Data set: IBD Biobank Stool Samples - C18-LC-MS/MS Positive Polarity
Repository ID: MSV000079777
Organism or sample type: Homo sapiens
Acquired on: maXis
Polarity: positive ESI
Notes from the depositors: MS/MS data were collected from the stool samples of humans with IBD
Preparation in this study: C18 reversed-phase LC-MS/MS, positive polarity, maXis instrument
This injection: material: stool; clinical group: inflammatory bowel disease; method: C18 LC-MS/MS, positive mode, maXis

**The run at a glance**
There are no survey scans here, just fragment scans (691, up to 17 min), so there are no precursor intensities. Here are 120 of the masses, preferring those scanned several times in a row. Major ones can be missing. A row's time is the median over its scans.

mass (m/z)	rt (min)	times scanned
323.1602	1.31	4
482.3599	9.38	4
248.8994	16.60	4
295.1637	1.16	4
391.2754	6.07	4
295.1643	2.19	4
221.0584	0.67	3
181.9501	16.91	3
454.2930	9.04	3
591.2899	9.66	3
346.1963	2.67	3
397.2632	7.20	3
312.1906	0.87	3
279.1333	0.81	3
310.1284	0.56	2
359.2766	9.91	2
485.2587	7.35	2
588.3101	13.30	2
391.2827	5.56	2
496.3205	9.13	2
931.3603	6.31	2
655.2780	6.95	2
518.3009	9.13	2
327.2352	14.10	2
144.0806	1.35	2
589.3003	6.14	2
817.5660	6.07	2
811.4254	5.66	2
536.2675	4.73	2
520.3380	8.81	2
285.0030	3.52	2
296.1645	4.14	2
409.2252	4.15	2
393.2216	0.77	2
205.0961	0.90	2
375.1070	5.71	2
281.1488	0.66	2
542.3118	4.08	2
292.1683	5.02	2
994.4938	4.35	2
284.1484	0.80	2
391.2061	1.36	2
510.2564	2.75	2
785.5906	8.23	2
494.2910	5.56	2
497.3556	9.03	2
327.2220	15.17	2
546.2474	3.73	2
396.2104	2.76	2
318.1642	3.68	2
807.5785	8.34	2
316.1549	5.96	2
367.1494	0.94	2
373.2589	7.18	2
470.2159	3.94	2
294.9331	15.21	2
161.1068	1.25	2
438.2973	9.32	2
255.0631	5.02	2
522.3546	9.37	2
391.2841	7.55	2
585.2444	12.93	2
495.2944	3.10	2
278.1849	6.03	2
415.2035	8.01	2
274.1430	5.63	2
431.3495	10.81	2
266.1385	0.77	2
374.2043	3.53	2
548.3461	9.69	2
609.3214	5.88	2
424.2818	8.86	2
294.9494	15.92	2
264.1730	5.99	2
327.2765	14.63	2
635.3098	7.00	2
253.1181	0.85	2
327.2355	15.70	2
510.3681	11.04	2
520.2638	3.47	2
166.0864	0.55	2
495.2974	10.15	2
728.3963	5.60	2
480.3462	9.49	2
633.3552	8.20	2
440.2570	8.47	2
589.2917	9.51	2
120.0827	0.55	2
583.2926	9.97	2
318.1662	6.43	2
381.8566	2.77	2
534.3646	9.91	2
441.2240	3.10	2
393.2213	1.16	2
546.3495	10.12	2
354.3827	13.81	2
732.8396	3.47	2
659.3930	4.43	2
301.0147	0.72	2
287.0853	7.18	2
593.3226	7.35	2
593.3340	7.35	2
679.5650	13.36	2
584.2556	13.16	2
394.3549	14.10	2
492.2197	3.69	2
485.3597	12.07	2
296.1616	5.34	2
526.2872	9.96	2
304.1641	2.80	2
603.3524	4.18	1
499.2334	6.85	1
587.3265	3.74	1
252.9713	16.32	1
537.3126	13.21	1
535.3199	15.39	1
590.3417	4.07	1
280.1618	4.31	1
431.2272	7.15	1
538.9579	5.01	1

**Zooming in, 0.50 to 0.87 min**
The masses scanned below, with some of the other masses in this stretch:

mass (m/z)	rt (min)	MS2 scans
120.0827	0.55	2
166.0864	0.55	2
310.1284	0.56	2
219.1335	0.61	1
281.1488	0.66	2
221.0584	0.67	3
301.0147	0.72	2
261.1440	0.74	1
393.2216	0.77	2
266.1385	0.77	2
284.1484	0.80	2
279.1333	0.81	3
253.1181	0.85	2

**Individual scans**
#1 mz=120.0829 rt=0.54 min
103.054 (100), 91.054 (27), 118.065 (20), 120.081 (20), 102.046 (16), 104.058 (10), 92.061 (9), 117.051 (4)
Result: Ion formula C8H10N+; adduct and structure open.
Peak formulas, by exact mass: m/z 91.054 C7H7+ (loss of CH3N); m/z 102.046 C8H6+•; m/z 103.054 C8H7+ (loss of NH3); m/z 120.081 C8H10N+ precursor

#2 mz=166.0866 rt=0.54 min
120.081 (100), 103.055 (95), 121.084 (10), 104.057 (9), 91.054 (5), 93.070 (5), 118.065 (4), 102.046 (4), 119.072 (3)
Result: Phenylalanine, NC(Cc1ccccc1)C(=O)O; C9H11NO2, [M+H]+. No standard was run. Class: Carboxylic acids and derivatives.
Candidates for C9H11NO2 [M+H]+, with the chance of each: 93% Phenylalanine, NC(Cc1ccccc1)C(=O)O; 7% none of these
Peak formulas, by exact mass: m/z 91.054 C7H7+ benzyl/tropylium; m/z 93.070 C7H9+ from *Cc1ccccc1; m/z 103.055 C8H7+ (loss of CH5NO2); m/z 118.065 C8H8N+ (loss of CH4O2); m/z 120.081 C8H10N+ phenylalanine immonium

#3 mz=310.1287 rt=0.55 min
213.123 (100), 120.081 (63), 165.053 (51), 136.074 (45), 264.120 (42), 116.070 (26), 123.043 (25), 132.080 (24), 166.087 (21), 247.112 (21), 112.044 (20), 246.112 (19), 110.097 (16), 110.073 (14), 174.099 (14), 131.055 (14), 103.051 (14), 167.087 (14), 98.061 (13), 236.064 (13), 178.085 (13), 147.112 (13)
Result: Ion C15H20NO6+, likely [M+H]+ of C15H19NO6; structure open.

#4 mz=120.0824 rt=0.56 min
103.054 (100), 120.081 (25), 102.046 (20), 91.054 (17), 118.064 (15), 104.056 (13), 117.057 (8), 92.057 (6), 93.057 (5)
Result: Ion formula C8H10N+; adduct and structure open.
Peak formulas, by exact mass: m/z 91.054 C7H7+ (loss of CH3N); m/z 102.046 C8H6+•; m/z 103.054 C8H7+ (loss of NH3); m/z 120.081 C8H10N+ precursor

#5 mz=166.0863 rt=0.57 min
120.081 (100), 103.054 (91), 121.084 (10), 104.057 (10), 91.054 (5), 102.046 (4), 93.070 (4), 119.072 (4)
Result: Ion formula C9H12NO2+; adduct and structure open. Class: Carboxylic acids and derivatives.
Peak formulas, by exact mass: m/z 91.054 C7H7+ (loss of C2H5NO2); m/z 103.054 C8H7+ (loss of CH5NO2); m/z 120.081 C8H10N+ (loss of CH2O2)

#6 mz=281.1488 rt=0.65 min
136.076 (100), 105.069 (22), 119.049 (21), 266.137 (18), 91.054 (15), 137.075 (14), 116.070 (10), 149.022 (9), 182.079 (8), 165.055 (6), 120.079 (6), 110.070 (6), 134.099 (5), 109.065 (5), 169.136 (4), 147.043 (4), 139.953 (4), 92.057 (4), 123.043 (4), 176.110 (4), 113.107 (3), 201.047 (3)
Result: Ion C14H21N2O4+, likely [M+H]+ of C14H20N2O4; structure open. Class: Carboxylic acids and derivatives.
Peak formulas, by exact mass: m/z 91.054 C7H7+; m/z 105.069 C8H9+; m/z 109.065 C7H9O+; m/z 116.070 C5H10NO2+; m/z 119.049 C8H7O+; m/z 120.079 C8H10N+; m/z 136.076 C8H10NO+; m/z 147.043 C9H7O2+; m/z 149.022 C8H5O3+; m/z 165.055 C9H9O3+

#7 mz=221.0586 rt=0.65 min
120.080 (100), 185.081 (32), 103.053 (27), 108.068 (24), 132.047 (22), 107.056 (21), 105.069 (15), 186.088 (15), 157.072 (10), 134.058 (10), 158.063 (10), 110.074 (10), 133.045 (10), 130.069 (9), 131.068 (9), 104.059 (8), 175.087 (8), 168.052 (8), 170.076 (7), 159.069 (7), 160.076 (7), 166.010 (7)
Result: Tentative composition C10H10ClN4+.
Peak formulas, by exact mass: m/z 103.053 C8H7+; m/z 105.069 C8H9+; m/z 108.068 C6H8N2+•; m/z 120.080 C8H10N+; m/z 185.081 C10H9N4+ (loss of HCl); m/z 186.088 C10H10N4+•

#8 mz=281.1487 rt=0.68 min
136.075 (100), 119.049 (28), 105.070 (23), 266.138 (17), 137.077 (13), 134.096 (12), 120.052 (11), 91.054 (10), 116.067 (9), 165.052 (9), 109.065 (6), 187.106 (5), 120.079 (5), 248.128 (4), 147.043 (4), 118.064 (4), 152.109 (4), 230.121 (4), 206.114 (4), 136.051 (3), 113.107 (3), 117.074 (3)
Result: Ion C14H21N2O4+, likely [M+H]+ of C14H20N2O4; structure open. This scan alone may not settle the call.
Candidates for C14H20N2O4 [M+H]+, with the chance of each: 7% Tyrosyl-Valine, CC(C)C(NC(=O)C(N)Cc1ccc(O)cc1)C(=O)O; 6% 2-(5-aminopentanoylamino)-3-(4-hydroxyphenyl)propanoic acid, NCCCCC(=O)NC(Cc1ccc(O)cc1)C(=O)O; 5% Val-Tyr, CC(C)C(N)C(=O)NC(Cc1ccc(O)cc1)C(=O)O; 82% none of these
Peak formulas, by exact mass: m/z 91.054 C7H7+; m/z 105.070 C8H9+; m/z 109.065 C7H9O+; m/z 119.049 C8H7O+; m/z 120.079 C8H10N+; m/z 134.096 C9H12N+; m/z 136.075 C8H10NO+; m/z 147.043 C9H7O2+; m/z 187.106 C8H15N2O3+ (loss of C6H6O)

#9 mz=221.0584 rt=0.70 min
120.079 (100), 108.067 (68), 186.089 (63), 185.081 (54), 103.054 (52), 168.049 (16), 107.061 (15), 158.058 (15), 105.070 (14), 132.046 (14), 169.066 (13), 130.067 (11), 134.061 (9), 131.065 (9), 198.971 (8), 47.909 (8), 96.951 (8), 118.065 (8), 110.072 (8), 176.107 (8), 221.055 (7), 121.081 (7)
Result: Tentative composition C10H10ClN4+.
Peak formulas, by exact mass: m/z 103.054 C8H7+; m/z 105.070 C8H9+; m/z 107.061 C6H7N2+; m/z 108.067 C6H8N2+•; m/z 118.065 C8H8N+; m/z 120.079 C8H10N+; m/z 158.058 C8H6N4+•; m/z 185.081 C10H9N4+ (loss of HCl); m/z 186.089 C10H10N4+•

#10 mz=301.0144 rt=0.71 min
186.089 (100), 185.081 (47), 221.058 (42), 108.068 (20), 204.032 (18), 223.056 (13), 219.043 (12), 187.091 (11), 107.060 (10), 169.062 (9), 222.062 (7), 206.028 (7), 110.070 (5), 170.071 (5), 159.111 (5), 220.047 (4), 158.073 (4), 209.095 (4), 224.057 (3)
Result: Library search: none. Ranked ion formulas (unconfirmed): C10H10ClN4O3S+ 0.08. Mass differences fit SO3 to 221.058.

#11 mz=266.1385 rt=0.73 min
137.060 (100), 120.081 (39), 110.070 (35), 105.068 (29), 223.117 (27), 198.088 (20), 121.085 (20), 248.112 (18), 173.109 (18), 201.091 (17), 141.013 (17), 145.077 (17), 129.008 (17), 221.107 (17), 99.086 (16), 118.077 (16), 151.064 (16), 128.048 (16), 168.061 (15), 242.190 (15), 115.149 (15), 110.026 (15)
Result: Ion formula C14H20NO4+; adduct and structure open. This ion alone may not settle the call. Some main peaks are unassigned, so the spectrum may be mixed.

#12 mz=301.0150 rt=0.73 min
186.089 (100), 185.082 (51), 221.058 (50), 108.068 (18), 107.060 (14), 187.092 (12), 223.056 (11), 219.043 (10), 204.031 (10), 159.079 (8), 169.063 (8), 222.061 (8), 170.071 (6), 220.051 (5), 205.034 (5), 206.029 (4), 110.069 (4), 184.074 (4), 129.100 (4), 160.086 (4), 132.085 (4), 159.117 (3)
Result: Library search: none. Ranked ion formulas (unconfirmed): C10H10ClN4O3S+ 0.17. Mass differences fit SO3 to 221.058.

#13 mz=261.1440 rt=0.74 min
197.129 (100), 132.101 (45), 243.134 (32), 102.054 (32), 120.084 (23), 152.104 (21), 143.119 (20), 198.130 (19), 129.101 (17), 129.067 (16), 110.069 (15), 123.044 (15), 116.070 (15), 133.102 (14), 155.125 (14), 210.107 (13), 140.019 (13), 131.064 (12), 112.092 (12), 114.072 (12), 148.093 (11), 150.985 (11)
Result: Ion C11H21N2O5+, likely [M+H]+ of C11H20N2O5; structure open.

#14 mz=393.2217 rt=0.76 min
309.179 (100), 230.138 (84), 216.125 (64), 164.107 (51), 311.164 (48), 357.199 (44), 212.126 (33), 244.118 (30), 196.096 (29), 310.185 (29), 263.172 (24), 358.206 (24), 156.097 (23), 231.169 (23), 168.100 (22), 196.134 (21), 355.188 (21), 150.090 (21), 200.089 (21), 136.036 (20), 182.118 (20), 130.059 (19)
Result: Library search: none. Ranked ion formulas (unconfirmed): C17H33N2O8+ 0.15. Mass differences fit 2 H2O to 357.199, C6H10O5 to 231.169. Fragments with one fitting formula: 164.107 C10H14NO+.

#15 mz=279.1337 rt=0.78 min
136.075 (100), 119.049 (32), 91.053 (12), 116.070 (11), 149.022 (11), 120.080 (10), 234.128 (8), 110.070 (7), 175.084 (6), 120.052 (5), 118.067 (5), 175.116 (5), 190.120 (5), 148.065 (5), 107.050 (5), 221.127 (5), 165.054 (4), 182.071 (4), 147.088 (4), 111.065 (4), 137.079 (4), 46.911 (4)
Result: Tentative composition C14H19N2O4+. Class: Carboxylic acids and derivatives.
Peak formulas, by exact mass: m/z 91.053 C7H7+; m/z 116.070 C5H10NO2+; m/z 119.049 C8H7O+; m/z 120.080 C8H10N+; m/z 136.075 C8H10NO+; m/z 149.022 C8H5O3+; m/z 165.054 C9H9O3+; m/z 190.120 C12H16NO+ (loss of C2H3NO3); m/z 221.127 C12H17N2O2+ (loss of C2H2O2)

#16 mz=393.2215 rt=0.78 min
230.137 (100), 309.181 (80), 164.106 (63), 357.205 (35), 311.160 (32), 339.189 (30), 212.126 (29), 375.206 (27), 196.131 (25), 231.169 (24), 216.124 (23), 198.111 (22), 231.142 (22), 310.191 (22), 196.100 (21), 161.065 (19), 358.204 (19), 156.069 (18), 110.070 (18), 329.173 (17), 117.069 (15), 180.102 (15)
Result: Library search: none. Formula: undetermined. Mass differences fit 3 H2O to 339.189, C6H10O5 to 231.169. Fragments with one fitting formula: 117.069 C9H9+.

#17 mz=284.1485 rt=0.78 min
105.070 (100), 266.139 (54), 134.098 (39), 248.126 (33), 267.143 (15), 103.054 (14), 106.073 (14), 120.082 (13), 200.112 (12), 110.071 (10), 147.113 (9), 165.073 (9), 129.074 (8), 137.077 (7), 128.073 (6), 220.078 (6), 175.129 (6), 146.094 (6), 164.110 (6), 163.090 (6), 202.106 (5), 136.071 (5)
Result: Ion C14H22NO5+, likely [M+H]+ of C14H21NO5; structure open. This scan alone may not settle the call.
Candidates for C14H21NO5 [M+H]+, with the chance of each: 36% 3,4,5,6-tetrahydroxy-2-(2-phenylethylamino)hexanal, O=CC(NCCc1ccccc1)C(O)C(O)C(O)CO; 6% OCC1OC(O)C(NCCc2ccccc2)C(O)C1O (in silico); 3% OCC1C(O)C(O)C(O)C(O)N1CCc1ccccc1; 55% none of these
Peak formulas, by exact mass: m/z 103.054 C8H7+; m/z 105.070 C8H9+; m/z 146.094 C10H12N+; m/z 202.106 C9H16NO4+ (loss of C5H6O); m/z 248.126 C14H18NO3+ (loss of 2 H2O); m/z 266.139 C14H20NO4+ (loss of H2O)

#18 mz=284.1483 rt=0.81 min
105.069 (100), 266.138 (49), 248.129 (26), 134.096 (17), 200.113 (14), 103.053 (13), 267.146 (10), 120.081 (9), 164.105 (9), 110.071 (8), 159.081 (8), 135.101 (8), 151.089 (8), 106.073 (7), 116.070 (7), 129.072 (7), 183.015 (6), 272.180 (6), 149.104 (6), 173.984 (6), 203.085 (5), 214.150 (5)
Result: Ion C14H22NO5+, likely [M+H]+ of C14H21NO5; structure open.
Candidates for C14H21NO5 [M+H]+, with the chance of each: 40% 3,4,5,6-tetrahydroxy-2-(2-phenylethylamino)hexanal, O=CC(NCCc1ccccc1)C(O)C(O)C(O)CO; 7% OCC1OC(O)C(NCCc2ccccc2)C(O)C1O (in silico); 3% OCC1C(O)C(O)C(O)C(O)N1CCc1ccccc1; 50% none of these
Peak formulas, by exact mass: m/z 103.053 C8H7+; m/z 105.069 C8H9+; m/z 116.070 C5H10NO2+; m/z 134.096 C9H12N+; m/z 164.105 C10H14NO+; m/z 266.138 C14H20NO4+ (loss of H2O)

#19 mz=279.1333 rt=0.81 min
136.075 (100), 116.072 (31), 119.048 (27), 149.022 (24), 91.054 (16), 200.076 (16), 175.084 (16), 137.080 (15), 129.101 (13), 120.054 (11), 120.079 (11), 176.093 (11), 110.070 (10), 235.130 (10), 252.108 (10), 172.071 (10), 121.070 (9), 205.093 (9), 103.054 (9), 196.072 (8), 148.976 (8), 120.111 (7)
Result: Likely tyrosyl-proline, NC(Cc1ccc(O)cc1)C(=O)N1CCCC1C(=O)O or a close isomer (C14H18N2O4, [M+H]+). Class: Carboxylic acids and derivatives. This scan alone may not settle the call.
Peak formulas, by exact mass: m/z 91.054 C7H7+; m/z 103.054 C8H7+; m/z 119.048 C8H7O+; m/z 129.101 C6H13N2O+; m/z 136.075 C8H10NO+; m/z 149.022 C8H5O3+; m/z 176.093 C10H12N2O+•; m/z 252.108 C12H16N2O4+•

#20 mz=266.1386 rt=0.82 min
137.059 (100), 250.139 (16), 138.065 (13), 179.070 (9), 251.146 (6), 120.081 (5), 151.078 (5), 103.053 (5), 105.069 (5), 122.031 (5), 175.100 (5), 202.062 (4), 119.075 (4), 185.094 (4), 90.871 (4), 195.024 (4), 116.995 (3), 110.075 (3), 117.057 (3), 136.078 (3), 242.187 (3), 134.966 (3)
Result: Tentative composition C14H20NO4+.
Peak formulas, by exact mass: m/z 103.053 C8H7+; m/z 105.069 C8H9+; m/z 120.081 C8H10N+; m/z 137.059 C8H9O2+; m/z 179.070 C10H11O3+ (loss of C4H9NO)

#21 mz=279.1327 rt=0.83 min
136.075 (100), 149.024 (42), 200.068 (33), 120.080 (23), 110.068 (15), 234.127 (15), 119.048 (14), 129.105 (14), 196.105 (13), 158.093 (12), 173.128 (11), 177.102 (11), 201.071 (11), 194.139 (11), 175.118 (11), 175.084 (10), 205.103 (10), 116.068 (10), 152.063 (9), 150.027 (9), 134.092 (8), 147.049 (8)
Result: Tentative composition C14H19N2O4+. This scan alone may not settle the call.
Peak formulas, by exact mass: m/z 119.048 C8H7O+; m/z 120.080 C8H10N+; m/z 136.075 C8H10NO+; m/z 149.024 C8H5O3+; m/z 175.084 C10H11N2O+; m/z 177.102 C10H13N2O+; m/z 194.139 C11H18N2O+•; m/z 200.068 C12H10NO2+

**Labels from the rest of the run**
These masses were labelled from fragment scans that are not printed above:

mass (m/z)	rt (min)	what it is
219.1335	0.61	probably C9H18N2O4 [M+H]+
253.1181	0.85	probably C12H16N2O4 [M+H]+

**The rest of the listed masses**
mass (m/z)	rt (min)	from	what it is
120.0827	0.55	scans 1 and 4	C8H10N+
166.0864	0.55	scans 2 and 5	Phenylalanine, C9H11NO2 [M+H]+
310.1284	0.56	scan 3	probably C15H19NO6 [M+H]+
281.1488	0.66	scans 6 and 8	probably C14H20N2O4 [M+H]+
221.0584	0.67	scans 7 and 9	tentatively C10H10ClN4+
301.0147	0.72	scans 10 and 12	not assigned
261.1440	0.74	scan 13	probably C11H20N2O5 [M+H]+
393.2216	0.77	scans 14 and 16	not assigned
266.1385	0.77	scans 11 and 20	probably C14H20NO4+ (the spectrum may be mixed)
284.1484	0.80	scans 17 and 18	probably C14H21NO5 [M+H]+
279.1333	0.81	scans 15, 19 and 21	likely tyrosyl-proline or an isomer, C14H18N2O4 [M+H]+